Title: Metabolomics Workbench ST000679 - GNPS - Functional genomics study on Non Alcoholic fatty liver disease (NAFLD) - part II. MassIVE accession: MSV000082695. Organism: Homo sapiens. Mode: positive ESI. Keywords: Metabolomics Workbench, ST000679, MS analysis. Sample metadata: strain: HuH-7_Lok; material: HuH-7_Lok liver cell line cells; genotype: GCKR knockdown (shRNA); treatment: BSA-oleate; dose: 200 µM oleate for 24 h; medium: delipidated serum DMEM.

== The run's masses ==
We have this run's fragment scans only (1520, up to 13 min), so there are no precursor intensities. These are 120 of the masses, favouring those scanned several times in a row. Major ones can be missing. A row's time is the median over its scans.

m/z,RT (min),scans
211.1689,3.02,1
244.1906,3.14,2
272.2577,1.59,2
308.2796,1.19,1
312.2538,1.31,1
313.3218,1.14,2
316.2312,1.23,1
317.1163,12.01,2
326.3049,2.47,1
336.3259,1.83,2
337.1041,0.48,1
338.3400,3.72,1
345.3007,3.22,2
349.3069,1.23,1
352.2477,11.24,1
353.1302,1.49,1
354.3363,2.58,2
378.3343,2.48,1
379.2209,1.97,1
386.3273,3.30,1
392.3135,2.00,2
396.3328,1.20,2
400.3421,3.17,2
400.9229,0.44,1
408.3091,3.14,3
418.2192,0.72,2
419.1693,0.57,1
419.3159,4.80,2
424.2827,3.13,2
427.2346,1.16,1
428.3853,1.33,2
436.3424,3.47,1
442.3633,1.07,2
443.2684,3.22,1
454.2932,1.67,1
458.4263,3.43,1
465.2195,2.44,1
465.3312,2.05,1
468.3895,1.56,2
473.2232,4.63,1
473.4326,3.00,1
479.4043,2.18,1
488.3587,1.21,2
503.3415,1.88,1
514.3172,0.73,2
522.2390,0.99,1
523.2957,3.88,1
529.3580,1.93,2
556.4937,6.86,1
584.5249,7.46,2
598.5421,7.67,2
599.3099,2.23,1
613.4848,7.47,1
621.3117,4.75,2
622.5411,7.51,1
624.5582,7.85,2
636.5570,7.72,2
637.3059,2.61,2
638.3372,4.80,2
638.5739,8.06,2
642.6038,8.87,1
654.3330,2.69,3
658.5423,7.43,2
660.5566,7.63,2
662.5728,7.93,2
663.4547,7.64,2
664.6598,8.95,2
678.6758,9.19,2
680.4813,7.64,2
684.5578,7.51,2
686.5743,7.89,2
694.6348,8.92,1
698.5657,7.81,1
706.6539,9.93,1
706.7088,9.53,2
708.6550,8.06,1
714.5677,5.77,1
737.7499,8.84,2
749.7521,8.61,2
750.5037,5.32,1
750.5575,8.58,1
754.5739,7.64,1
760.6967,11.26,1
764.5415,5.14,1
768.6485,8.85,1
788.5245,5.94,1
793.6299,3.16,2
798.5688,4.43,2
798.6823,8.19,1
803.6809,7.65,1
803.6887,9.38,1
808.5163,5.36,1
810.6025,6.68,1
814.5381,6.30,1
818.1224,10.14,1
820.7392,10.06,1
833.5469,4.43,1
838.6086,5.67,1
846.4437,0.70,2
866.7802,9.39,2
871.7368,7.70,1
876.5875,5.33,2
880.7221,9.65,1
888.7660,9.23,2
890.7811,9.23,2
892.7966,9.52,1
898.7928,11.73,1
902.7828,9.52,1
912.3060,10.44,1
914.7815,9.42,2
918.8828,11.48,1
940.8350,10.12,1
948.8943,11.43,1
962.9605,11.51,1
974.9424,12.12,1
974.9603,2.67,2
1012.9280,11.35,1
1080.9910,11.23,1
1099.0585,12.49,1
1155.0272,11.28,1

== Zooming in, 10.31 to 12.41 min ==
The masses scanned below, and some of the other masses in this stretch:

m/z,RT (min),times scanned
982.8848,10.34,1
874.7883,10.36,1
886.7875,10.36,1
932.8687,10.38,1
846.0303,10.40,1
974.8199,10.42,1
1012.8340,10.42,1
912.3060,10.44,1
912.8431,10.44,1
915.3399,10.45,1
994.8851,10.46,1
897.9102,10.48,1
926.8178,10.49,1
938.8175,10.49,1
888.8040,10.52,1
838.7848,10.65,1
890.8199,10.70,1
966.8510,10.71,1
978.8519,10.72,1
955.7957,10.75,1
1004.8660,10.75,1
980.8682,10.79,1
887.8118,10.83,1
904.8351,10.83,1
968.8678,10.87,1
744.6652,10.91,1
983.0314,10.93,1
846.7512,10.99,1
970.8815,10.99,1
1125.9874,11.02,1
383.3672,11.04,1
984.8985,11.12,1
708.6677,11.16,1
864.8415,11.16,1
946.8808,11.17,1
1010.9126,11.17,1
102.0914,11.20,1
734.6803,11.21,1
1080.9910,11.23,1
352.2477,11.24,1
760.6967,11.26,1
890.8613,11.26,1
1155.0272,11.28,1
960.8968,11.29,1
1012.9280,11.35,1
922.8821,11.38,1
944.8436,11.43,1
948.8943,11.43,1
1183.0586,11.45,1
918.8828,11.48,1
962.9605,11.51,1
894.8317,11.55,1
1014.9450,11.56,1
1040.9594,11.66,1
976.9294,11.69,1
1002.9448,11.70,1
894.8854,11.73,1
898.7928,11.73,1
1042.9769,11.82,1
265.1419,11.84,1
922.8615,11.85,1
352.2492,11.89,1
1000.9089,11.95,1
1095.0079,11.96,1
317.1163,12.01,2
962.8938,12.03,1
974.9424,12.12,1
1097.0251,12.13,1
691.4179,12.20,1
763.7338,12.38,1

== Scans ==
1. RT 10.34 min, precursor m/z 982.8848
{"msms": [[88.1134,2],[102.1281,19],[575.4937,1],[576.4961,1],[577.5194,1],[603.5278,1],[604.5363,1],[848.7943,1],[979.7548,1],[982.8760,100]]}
Best ion formula, uncertain: C63H116NO6+.

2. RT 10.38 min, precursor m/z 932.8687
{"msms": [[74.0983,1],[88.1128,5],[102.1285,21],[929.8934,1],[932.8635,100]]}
Best ion formula, uncertain: C59H114NO6+.

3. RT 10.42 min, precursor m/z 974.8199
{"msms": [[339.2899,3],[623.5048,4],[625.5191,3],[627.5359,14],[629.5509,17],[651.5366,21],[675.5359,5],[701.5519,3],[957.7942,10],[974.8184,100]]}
Level 3: TG 60:9 | C63H104O6 | [M+NH4]+.

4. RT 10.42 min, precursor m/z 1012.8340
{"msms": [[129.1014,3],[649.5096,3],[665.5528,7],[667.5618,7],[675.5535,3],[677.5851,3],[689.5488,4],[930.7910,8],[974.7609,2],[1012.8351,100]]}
Best ion formula, uncertain: C66H110NO6+. Class: Glycerolipids.

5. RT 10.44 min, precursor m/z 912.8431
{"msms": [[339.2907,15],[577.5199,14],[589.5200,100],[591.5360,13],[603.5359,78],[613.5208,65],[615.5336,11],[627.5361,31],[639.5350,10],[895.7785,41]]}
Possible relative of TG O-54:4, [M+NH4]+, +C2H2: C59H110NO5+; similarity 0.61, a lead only.

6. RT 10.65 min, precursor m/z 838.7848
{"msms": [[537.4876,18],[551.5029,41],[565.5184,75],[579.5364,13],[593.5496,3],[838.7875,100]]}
triacylglycerol; TG 49:0; C52H100O6; [M+NH4]+.

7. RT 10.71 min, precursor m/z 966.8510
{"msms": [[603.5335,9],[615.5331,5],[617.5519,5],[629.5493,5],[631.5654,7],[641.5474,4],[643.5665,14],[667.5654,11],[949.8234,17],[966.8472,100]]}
Level 3: TG 59:6 | C62H108O6 | [M+NH4]+.

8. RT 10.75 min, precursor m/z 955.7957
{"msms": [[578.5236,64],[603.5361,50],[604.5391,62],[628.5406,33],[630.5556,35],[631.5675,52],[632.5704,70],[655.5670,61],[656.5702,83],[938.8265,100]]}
The ion is C58H108NaO8+. Another ion of the same compound would help confirm this.

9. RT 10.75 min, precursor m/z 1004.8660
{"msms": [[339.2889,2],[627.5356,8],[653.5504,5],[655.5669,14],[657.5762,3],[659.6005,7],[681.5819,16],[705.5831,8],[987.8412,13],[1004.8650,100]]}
The ion is C65H114NO6+. Class: Glycerolipids.

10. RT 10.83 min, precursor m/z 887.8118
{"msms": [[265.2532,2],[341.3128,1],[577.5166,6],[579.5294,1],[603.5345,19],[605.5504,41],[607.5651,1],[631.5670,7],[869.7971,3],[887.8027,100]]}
The ion is C57H107O6+. Class: Glycerolipids.

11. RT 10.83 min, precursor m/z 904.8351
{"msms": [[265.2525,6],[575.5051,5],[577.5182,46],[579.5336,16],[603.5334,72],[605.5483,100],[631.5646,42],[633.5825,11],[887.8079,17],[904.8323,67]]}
[M+NH4]+ of TG 54:2, C57H106O6 (rule-based lipid annotation). Only the total of carbons and double bonds is known.

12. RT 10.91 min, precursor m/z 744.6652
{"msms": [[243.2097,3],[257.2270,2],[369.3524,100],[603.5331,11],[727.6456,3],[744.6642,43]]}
Lipid: CE 24:5 (C51H82O2, [M+NH4]+).

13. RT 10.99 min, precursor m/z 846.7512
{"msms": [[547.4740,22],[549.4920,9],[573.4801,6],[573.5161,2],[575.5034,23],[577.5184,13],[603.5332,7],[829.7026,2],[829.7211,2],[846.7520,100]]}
Level 3: TG 50:3 | C53H96O6 | [M+NH4]+. Sum composition; the individual chains are not resolved.

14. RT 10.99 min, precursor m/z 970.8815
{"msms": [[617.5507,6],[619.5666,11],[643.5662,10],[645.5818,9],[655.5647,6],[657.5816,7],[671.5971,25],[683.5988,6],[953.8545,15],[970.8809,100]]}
Level 3: TG 59:4 | C62H112O6 | [M+NH4]+.

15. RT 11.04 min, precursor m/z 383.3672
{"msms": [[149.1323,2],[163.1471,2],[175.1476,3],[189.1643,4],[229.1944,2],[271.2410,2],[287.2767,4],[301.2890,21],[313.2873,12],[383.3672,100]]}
The ion is C28H47+.

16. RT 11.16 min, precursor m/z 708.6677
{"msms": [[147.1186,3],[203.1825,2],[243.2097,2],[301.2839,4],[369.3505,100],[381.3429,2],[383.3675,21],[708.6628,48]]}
Lipid: CE 21:2 (C48H82O2, [M+NH4]+).

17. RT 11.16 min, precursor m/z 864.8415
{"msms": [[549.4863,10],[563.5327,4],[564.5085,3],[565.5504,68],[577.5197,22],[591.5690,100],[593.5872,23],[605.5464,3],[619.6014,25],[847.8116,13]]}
Best ion formula, uncertain: C55H110NO5+.

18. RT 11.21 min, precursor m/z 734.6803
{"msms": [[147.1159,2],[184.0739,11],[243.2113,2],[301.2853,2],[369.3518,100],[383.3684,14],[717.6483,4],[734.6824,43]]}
cholesteryl ester; CE 23:3; C50H84O2; [M+NH4]+.

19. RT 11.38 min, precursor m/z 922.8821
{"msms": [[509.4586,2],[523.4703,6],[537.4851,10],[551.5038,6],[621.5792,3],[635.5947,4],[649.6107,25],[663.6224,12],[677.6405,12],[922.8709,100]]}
triacylglycerol; TG 55:0; C58H112O6; [M+NH4]+. Only the total of carbons and double bonds is known.

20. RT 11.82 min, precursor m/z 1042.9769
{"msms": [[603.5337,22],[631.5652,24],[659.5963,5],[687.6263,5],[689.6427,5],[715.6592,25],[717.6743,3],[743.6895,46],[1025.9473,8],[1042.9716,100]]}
Neutral losses: NH3 to 1025.9473. Best ion formula, uncertain: C67H128NO6+.

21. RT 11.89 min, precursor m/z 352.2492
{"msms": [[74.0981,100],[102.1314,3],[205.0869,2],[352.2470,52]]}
The ion is C20H34NO4+. This scan alone may not settle the call.

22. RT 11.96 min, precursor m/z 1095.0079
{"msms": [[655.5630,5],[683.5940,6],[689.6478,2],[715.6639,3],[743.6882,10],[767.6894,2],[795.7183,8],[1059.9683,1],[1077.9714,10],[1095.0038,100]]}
Neutral losses: H2O + NH3 to 1059.9683. Ion C71H132NO6+, likely [M+NH4]+ of C71H128O6; structure open.

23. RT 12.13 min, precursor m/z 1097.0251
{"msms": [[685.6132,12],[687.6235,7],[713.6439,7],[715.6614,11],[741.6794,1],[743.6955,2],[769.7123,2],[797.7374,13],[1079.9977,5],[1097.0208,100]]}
Neutral losses: NH3 to 1079.9977. Ion C71H134NO6+, likely [M+NH4]+ of C71H130O6; structure open. Class: Glycerolipids.

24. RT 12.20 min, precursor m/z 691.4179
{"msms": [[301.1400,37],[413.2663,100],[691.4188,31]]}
The ion is C40H60NaO8+.

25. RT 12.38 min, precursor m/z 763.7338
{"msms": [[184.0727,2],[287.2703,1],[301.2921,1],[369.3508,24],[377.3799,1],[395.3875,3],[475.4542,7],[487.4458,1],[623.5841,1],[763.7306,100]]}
Likely the lipid CE 26:1 (C53H94O2, [M+H]+).

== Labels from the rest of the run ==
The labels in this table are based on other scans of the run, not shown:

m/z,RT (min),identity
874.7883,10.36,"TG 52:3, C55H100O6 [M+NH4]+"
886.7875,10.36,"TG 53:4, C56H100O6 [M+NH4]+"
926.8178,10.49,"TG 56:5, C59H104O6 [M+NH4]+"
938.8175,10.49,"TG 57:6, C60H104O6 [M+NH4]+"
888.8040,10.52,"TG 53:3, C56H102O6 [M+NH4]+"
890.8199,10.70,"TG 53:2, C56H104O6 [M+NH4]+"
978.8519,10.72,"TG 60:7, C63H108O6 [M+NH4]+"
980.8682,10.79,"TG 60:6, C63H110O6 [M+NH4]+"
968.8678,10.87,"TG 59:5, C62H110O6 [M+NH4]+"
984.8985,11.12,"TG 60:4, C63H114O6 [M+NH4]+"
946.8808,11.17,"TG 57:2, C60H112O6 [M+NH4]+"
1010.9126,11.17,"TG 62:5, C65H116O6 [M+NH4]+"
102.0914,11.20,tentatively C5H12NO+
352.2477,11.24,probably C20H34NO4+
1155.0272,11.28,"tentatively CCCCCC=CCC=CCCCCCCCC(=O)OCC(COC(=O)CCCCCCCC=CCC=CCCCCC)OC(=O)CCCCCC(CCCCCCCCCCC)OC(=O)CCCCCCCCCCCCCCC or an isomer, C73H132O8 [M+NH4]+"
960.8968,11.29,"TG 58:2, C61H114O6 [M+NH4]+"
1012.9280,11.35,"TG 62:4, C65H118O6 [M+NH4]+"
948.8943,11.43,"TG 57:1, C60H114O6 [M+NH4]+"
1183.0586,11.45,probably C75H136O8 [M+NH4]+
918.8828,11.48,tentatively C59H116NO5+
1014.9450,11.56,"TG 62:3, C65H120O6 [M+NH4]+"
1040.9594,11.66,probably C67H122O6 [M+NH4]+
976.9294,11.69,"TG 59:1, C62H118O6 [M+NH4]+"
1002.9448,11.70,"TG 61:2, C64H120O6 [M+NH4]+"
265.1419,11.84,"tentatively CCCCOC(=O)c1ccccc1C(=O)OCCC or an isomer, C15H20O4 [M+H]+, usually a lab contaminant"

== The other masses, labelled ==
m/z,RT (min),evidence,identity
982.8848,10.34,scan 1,tentatively C63H116NO6+
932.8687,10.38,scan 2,tentatively C59H114NO6+
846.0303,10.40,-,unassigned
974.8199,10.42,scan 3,"TG 60:9, C63H104O6 [M+NH4]+"
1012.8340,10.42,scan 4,tentatively C66H110NO6+
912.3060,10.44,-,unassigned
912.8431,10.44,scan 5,unassigned
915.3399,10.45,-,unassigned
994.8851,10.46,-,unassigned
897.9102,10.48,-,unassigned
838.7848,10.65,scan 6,"TG 49:0, C52H100O6 [M+NH4]+"
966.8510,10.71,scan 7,"TG 59:6, C62H108O6 [M+NH4]+"
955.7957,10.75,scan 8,probably C58H108NaO8+
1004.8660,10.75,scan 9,C65H114NO6+
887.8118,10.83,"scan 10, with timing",probably [M+H]+ of the molecule that gives 904.8351 (TG 54:2)
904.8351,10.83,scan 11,"TG 54:2, C57H106O6 [M+NH4]+"
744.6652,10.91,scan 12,"CE 24:5, C51H82O2 [M+NH4]+"
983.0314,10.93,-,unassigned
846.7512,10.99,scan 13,"TG 50:3, C53H96O6 [M+NH4]+"
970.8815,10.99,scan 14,"TG 59:4, C62H112O6 [M+NH4]+"
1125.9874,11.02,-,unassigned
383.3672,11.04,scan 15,C28H47+
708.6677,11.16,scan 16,"CE 21:2, C48H82O2 [M+NH4]+"
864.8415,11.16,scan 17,tentatively C55H110NO5+
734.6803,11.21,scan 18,"CE 23:3, C50H84O2 [M+NH4]+"
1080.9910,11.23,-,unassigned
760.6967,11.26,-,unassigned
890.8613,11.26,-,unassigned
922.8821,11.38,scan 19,"TG 55:0, C58H112O6 [M+NH4]+"
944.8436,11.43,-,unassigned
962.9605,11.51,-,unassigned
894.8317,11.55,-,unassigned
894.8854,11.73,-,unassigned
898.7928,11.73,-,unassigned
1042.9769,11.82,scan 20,tentatively C67H128NO6+
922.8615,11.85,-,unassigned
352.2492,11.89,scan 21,probably C20H34NO4+
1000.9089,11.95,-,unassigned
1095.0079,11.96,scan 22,probably C71H128O6 [M+NH4]+
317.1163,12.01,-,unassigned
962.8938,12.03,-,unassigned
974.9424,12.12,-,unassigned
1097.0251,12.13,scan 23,probably C71H130O6 [M+NH4]+
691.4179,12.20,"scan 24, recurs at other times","C40H60NaO8+ (perhaps background, or a peak's tail)"
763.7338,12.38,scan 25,"likely CE 26:1, C53H94O2 [M+H]+"

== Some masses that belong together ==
- At 10.83 min, 2 masses probably come from one molecule, TG 54:2 (C57H106O6): 904.8351 [M+NH4]+ and 887.8118 [M+H]+.